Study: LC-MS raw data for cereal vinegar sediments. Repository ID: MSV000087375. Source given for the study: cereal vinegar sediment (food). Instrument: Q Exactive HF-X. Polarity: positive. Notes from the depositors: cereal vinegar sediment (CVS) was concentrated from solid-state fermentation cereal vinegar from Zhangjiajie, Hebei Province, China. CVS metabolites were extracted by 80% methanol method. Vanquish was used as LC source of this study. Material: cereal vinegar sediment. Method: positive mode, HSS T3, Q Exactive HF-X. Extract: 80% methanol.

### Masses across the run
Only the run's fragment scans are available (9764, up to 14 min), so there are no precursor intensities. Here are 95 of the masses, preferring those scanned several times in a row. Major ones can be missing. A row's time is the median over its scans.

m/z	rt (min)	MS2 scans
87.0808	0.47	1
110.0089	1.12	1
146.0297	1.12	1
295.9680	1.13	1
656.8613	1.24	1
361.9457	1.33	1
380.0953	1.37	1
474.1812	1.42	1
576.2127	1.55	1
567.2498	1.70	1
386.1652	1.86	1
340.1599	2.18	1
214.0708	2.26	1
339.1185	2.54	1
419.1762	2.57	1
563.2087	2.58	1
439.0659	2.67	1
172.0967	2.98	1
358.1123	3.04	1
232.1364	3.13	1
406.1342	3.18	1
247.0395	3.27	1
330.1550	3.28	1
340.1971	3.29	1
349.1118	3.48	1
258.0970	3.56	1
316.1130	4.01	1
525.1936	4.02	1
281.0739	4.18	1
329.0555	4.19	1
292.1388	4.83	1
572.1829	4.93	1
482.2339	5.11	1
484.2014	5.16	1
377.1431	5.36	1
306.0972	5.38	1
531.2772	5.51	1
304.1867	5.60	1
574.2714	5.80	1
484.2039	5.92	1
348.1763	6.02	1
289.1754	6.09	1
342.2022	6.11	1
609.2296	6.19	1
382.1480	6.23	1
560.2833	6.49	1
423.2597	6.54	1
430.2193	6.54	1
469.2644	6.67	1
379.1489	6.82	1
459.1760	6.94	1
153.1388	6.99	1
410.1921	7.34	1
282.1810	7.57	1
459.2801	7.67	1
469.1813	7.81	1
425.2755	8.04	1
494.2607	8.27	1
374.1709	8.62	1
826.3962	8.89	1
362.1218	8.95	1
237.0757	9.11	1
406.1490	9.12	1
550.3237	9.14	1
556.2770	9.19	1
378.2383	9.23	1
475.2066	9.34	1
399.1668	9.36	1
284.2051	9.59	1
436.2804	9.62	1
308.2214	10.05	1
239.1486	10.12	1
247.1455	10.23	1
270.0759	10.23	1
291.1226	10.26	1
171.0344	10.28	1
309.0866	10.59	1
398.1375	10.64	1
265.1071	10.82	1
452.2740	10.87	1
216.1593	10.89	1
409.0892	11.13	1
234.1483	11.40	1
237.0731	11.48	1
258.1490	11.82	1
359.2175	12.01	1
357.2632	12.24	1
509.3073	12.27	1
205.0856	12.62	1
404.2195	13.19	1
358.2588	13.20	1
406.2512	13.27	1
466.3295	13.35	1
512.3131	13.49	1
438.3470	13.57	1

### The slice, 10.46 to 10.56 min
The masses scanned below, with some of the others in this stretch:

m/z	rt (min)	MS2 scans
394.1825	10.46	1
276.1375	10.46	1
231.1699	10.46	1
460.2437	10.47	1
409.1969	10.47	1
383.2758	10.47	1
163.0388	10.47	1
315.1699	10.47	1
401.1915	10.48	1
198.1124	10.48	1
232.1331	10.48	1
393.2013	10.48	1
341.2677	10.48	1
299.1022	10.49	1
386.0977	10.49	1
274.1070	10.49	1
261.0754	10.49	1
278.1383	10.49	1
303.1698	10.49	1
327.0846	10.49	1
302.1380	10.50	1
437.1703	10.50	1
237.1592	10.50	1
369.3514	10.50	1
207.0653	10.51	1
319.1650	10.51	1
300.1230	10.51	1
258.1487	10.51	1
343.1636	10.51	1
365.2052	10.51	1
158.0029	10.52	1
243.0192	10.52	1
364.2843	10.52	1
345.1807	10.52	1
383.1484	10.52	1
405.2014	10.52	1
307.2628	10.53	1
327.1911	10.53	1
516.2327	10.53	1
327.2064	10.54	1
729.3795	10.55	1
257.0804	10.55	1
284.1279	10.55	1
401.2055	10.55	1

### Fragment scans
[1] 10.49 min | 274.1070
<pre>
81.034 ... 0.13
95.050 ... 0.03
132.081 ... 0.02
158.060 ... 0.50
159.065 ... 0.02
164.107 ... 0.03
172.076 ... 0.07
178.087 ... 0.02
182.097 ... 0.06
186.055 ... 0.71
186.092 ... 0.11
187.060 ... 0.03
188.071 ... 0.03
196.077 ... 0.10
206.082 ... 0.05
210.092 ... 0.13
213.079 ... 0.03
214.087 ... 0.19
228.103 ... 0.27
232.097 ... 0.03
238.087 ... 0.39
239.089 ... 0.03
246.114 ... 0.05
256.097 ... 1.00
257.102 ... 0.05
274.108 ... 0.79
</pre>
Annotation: Composition C15H16NO4+; not identified further. (p = 1.00).
Fragment ions: 81.034 C5H5O+ | 158.060 C10H8NO+ | 172.076 C11H10NO+ | 182.097 C13H12N+ (loss of C2H4O4) | 186.055 C11H8NO2+ (loss of C4H8O2) | 186.092 C12H12NO+ (loss of C3H4O3) | 196.077 C13H10NO+ (loss of C2H6O3) | 206.082 C11H12NO3+ (loss of C4H4O) | 210.092 C14H12NO+ (loss of CH2O2 + H2O) | 214.087 C13H12NO2+ (loss of C2H4O2) | 228.103 C14H14NO2+ (loss of CH2O2) | 238.087 C15H12NO2+ (loss of 2 H2O) | 246.114 C14H16NO3+ (loss of CO) | 256.097 C15H14NO3+ (loss of H2O) | 274.108 C15H16NO4+ (precursor)

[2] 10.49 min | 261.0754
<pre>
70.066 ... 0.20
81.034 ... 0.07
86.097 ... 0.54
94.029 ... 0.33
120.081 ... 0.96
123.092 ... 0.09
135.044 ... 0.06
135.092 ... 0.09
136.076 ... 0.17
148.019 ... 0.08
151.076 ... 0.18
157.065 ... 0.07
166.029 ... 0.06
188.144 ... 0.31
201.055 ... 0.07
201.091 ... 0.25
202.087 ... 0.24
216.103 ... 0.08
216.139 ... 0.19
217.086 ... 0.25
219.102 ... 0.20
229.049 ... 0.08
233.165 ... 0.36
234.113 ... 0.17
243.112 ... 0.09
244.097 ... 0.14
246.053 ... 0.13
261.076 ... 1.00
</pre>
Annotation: Losses from the precursor: CO2 to 217.086. By mass alone: 123.092 C7H11N2+, 94.029 C5H4NO+, 86.097 C5H12N+, 81.034 C5H5O+, 70.066 C4H8N+.

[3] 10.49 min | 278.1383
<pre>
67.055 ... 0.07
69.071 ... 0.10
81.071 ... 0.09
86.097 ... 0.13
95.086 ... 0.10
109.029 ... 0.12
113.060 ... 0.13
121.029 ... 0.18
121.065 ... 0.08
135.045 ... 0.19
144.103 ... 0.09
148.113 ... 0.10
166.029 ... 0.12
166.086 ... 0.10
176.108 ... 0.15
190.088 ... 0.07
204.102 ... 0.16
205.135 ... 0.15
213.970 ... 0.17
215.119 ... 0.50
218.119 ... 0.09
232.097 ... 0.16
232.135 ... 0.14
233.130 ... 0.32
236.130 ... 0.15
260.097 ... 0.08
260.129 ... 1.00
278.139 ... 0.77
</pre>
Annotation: Composition C15H20NO4+; not identified further. (p = 0.99).
Fragment ions: 67.055 C5H7+ | 69.071 C5H9+ | 81.071 C6H9+ | 86.097 C5H12N+ | 95.086 C7H11+ | 109.029 C6H5O2+ | 113.060 C6H9O2+ | 121.029 C7H5O2+ | 121.065 C8H9O+ | 135.045 C8H7O2+ | 144.103 C7H14NO2+ | 148.113 C10H14N+ | 166.086 C9H12NO2+ | 176.108 C11H14NO+ | 190.088 C11H12NO2+ (loss of C4H8O2) | 204.102 C12H14NO2+ (loss of C3H6O2) | 218.119 C13H16NO2+ (loss of C2H4O2) | 232.097 C13H14NO3+ (loss of C2H6O) | 260.129 C15H18NO3+ (loss of H2O) | 278.139 C15H20NO4+ (precursor)

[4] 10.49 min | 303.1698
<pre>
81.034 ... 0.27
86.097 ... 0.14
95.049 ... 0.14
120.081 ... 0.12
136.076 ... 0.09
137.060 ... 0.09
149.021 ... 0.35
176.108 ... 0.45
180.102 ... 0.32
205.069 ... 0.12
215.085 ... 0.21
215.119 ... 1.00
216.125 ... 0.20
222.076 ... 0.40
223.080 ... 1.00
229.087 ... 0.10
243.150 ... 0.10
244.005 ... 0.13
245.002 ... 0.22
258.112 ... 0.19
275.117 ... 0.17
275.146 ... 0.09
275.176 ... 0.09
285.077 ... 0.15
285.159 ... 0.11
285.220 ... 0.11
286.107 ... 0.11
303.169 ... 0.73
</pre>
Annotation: Losses from the precursor: C2H7N to 258.112. By mass alone: 136.076 C8H10NO+, 120.081 C8H10N+, 95.049 C6H7O+, 86.097 C5H12N+, 81.034 C5H5O+.

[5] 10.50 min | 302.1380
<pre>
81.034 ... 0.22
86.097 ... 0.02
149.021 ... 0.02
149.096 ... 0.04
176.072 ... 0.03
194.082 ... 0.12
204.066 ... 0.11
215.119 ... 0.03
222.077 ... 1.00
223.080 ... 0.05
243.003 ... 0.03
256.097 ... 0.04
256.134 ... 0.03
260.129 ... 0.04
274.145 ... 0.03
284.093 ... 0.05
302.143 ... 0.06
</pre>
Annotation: Composition C17H20NO4+; not identified further. (p = 0.99).
Fragment ions: 81.034 C5H5O+ | 149.096 C10H13O+ | 194.082 C10H12NO3+ | 204.066 C11H10NO3+ (loss of C6H10O) | 222.077 C11H12NO4+ (loss of C6H8) | 260.129 C15H18NO3+ (loss of C2H2O) | 302.143 C17H20NO4+ (precursor)

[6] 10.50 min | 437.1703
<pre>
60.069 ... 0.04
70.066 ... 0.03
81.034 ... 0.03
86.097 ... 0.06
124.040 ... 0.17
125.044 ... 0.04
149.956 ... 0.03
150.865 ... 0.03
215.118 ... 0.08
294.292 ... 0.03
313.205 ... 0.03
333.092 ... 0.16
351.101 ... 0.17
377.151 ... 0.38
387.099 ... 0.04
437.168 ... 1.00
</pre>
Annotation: Losses from the precursor: C2H4O2 to 377.151. By mass alone: 124.040 C6H6NO2+, 86.097 C5H12N+, 81.034 C5H5O+, 70.066 C4H8N+.

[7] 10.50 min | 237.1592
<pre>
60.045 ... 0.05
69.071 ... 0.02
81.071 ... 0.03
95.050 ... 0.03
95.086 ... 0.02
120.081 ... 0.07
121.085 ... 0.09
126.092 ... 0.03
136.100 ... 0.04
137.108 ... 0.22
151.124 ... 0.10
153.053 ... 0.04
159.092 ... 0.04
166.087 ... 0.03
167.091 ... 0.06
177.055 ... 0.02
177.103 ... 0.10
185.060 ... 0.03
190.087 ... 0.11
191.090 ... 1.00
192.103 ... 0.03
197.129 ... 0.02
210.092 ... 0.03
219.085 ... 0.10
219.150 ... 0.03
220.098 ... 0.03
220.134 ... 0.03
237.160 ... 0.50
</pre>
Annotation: Tentative composition C13H21N2O2+. The call may need more than this one scan.

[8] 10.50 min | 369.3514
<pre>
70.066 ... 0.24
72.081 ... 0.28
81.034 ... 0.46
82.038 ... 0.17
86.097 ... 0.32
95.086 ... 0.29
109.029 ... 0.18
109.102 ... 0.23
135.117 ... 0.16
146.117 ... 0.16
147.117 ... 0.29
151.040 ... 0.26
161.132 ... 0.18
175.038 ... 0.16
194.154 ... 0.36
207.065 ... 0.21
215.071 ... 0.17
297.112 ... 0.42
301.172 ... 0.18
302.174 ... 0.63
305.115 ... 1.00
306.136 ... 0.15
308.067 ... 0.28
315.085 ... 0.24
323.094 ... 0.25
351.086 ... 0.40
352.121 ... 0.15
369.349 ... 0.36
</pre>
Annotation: By mass alone: 147.117 C11H15+, 135.117 C10H15+, 109.102 C8H13+, 109.029 C6H5O2+, 95.086 C7H11+, 86.097 C5H12N+, 81.034 C5H5O+, 72.081 C4H10N+, 70.066 C4H8N+.

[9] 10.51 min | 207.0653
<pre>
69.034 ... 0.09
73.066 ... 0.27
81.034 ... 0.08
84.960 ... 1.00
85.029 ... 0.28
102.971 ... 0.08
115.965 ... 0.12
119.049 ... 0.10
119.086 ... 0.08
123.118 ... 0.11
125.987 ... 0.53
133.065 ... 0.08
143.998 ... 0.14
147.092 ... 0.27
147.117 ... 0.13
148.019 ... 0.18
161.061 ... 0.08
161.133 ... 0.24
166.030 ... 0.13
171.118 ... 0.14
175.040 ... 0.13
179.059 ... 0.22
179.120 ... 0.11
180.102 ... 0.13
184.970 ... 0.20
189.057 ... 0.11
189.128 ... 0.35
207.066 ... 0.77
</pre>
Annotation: Tentative composition C11H11O4+. This scan alone may not settle the call. Much of the strong signal is not assigned to this ion.

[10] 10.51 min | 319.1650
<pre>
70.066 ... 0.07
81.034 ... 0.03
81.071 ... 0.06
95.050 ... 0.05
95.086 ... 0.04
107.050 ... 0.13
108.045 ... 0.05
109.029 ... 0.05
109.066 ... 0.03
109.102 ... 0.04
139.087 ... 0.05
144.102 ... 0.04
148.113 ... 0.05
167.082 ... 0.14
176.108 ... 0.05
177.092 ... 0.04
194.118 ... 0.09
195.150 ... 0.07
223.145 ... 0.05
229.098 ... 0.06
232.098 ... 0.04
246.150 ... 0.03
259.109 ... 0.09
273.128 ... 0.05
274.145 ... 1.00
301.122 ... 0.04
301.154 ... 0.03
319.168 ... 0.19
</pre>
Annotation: C17H23N2O4+; most likely C17H22N2O4 as [M+H]+. No structure assigned. (p = 0.78).
Fragment ions: 70.066 C4H8N+ | 81.071 C6H9+ | 95.050 C6H7O+ | 95.086 C7H11+ | 107.050 C7H7O+ | 108.045 C6H6NO+ | 109.029 C6H5O2+ | 139.087 C7H11N2O+ | 148.113 C10H14N+ | 167.082 C8H11N2O2+ | 176.108 C11H14NO+ | 194.118 C11H16NO2+ | 195.150 C11H19N2O+ | 223.145 C12H19N2O2+ (loss of C5H4O2) | 229.098 C13H13N2O2+ (loss of C4H10O2) | 259.109 C14H15N2O3+ (loss of C3H8O) | 274.145 C16H20NO3+ (loss of CH3NO) | 319.168 C17H23N2O4+ (precursor)

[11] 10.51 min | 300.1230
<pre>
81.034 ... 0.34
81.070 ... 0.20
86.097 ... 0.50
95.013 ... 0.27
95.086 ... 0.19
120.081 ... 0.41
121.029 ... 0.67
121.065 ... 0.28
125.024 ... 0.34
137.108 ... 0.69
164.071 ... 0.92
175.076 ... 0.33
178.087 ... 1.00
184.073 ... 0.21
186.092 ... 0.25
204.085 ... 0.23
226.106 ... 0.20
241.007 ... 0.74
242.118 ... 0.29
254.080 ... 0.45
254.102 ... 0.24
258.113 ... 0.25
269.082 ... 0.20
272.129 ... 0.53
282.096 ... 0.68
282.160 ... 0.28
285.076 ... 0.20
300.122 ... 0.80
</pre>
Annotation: Tentative composition C17H18NO4+. (p = 0.70).
Fragment ions: 81.034 C5H5O+ | 81.070 C6H9+ | 86.097 C5H12N+ | 95.013 C5H3O2+ | 95.086 C7H11+ | 120.081 C8H10N+ | 121.029 C7H5O2+ | 121.065 C8H9O+ | 125.024 C6H5O3+ | 164.071 C9H10NO2+ | 175.076 C11H11O2+ | 178.087 C10H12NO2+ | 186.092 C12H12NO+ | 242.118 C15H16NO2+ (loss of C2H2O2) | 269.082 C16H13O4+ (loss of CH5N) | 272.129 C16H18NO3+ (loss of CO) | 300.122 C17H18NO4+ (precursor)

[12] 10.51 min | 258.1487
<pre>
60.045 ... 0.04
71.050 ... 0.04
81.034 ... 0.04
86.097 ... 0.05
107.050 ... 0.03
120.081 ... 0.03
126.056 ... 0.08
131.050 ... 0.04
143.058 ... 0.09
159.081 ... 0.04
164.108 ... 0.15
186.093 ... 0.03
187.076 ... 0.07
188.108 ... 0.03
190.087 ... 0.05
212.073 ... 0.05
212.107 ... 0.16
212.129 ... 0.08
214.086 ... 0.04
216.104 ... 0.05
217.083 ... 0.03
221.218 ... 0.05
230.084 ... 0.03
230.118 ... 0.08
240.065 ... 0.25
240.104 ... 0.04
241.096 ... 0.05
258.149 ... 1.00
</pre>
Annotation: Losses from the precursor: C2H4 to 230.118, C3H6 to 216.104, C2H6O to 212.107, C5H8 to 190.087. By mass alone: 164.108 C10H14NO+, 126.056 C6H8NO2+, 107.050 C7H7O+, 86.097 C5H12N+, 81.034 C5H5O+, 71.050 C4H7O+.

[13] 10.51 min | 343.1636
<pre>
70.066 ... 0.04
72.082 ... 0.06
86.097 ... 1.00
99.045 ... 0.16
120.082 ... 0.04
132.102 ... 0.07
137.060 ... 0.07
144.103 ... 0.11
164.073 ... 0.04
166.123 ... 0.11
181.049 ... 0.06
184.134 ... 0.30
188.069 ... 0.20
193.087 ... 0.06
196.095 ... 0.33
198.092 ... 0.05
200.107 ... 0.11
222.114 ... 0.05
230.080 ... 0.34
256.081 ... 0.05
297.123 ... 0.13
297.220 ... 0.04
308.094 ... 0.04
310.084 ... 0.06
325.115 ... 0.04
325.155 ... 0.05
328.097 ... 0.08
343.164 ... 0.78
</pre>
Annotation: Losses from the precursor: C2H6O to 297.123. By mass alone: 166.123 C10H16NO+, 144.103 C7H14NO2+, 132.102 C6H14NO2+, 99.045 C5H7O2+, 86.097 C5H12N+, 72.082 C4H10N+.

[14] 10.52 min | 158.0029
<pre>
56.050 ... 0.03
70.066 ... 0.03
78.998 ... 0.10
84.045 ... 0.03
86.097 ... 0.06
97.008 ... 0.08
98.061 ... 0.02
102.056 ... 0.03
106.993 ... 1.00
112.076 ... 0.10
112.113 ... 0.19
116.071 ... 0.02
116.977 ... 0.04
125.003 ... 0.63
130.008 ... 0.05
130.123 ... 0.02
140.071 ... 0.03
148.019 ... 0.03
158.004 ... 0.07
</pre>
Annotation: Not annotated.

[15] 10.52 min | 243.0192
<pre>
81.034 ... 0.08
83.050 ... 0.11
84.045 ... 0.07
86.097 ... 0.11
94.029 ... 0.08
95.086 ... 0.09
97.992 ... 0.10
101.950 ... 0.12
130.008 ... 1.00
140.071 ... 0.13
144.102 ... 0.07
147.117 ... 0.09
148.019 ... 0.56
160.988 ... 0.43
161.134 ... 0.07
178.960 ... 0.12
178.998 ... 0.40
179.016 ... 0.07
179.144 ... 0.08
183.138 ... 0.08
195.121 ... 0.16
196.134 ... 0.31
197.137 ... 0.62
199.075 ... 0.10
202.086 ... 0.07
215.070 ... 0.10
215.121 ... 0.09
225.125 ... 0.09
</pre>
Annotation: By mass alone: 94.029 C5H4NO+, 83.050 C5H7O+.

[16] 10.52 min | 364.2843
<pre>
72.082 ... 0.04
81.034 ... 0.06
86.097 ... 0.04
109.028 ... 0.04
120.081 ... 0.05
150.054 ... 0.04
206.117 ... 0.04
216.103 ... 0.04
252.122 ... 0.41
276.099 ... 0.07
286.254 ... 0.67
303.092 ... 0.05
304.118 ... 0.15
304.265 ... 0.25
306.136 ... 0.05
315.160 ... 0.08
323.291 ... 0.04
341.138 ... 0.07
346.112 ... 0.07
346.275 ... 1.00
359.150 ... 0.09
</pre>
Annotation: C22H38NO3+; most likely C22H37NO3 as [M+H]+. No structure assigned. (p = 0.91).
Fragment ions: 81.034 C5H5O+ | 86.097 C5H12N+ | 120.081 C8H10N+ | 286.254 C20H32N+ (loss of C2H6O3) | 304.265 C20H34NO+ (loss of C2H4O2) | 346.275 C22H36NO2+ (loss of H2O)

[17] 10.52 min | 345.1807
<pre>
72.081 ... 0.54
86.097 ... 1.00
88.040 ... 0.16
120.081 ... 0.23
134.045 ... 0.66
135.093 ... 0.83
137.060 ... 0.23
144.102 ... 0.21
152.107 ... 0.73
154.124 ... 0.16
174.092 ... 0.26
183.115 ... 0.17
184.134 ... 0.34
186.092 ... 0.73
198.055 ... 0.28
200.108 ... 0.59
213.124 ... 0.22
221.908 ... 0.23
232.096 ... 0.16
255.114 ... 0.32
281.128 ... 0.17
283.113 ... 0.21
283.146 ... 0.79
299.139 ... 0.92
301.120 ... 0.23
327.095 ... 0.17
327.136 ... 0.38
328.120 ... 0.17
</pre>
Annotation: Tentative composition C19H25N2O4+. (p = 0.56).
Fragment ions: 72.081 C4H10N+ | 86.097 C5H12N+ | 88.040 C3H6NO2+ | 120.081 C8H10N+ | 134.045 C4H8NO4+ | 135.093 C8H11N2+ | 137.060 C8H9O2+ | 144.102 C7H14NO2+ | 152.107 C9H14NO+ | 154.124 C9H16NO+ | 174.092 C11H12NO+ | 184.134 C10H18NO2+ | 186.092 C12H12NO+ | 198.055 C12H8NO2+ | 200.108 C13H14NO+ | 213.124 C10H17N2O3+ | 255.114 C15H15N2O2+ (loss of C4H10O2) | 283.146 C17H19N2O2+ (loss of C2H6O2) | 301.120 C16H17N2O4+ (loss of C3H8)

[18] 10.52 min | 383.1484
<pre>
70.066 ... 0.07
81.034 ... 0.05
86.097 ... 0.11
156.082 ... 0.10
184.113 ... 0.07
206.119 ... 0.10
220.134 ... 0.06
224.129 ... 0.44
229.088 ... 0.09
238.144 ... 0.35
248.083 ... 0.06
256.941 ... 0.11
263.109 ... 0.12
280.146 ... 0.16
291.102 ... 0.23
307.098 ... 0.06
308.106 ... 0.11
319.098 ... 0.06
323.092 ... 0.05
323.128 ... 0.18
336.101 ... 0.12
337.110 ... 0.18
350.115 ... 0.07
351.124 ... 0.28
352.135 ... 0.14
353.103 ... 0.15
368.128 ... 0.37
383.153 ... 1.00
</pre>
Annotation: Likely metal adduct ion. (p = 0.57)

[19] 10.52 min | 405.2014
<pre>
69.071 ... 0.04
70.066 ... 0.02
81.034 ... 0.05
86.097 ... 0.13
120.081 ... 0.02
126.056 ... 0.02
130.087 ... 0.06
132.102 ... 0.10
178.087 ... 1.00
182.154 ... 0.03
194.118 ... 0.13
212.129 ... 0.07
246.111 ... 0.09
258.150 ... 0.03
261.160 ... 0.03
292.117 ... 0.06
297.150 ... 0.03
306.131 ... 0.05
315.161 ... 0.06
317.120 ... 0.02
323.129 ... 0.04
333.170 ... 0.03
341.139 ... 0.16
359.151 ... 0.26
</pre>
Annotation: Candidate ion formulas, none certain: C21H29N2O6+, score 0.53. Top candidate: [M+H]+ of C21H28N2O6. Assuming C21H29N2O6+: assigned ions: 359.151 C20H23O6+, 341.139 C20H21O5+, 315.161 C19H23O4+, 212.129 C11H18NO3+, 194.118 C11H16NO2+, 178.087 C10H12NO2+, 132.102 C6H14NO2+, 130.087 C6H12NO2+, 86.097 C5H12N+, 81.034 C5H5O+.

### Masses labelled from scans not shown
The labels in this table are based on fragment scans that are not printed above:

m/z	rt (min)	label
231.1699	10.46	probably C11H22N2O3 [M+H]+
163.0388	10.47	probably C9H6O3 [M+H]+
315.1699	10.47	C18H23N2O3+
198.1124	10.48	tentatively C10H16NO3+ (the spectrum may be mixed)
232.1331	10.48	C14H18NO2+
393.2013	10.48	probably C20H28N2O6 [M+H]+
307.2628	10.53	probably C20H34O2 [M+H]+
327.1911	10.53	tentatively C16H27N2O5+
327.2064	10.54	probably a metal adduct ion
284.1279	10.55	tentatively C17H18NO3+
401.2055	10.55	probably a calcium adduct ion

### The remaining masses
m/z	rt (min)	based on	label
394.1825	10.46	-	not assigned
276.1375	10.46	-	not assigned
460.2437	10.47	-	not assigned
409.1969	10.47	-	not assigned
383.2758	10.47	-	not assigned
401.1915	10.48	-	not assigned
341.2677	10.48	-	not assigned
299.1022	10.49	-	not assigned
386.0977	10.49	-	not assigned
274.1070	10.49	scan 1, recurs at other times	C15H16NO4+ (perhaps background, or a peak's tail)
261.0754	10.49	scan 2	not assigned
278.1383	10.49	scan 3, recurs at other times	C15H20NO4+ (perhaps background, or a peak's tail)
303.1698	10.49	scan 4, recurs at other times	not assigned (perhaps background, or a peak's tail)
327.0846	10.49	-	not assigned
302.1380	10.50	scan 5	C17H20NO4+
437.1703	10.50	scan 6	not assigned
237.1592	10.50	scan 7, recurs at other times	tentatively C13H21N2O2+ (perhaps background, or a peak's tail)
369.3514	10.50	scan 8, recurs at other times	not assigned (perhaps background, or a peak's tail)
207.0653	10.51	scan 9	tentatively C11H11O4+ (the spectrum may be mixed)
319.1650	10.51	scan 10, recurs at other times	probably C17H22N2O4 [M+H]+ (perhaps background, or a peak's tail)
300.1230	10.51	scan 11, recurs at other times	tentatively C17H18NO4+ (perhaps background, or a peak's tail)
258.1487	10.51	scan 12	not assigned
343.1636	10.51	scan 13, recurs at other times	not assigned (perhaps background, or a peak's tail)
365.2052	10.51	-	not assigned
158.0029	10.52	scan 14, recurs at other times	not assigned (perhaps background, or a peak's tail)
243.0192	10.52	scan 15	not assigned
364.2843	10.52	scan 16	probably C22H37NO3 [M+H]+
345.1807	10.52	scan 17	tentatively C19H25N2O4+
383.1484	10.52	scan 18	probably a metal adduct ion
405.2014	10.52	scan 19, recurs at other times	not assigned (perhaps background, or a peak's tail)
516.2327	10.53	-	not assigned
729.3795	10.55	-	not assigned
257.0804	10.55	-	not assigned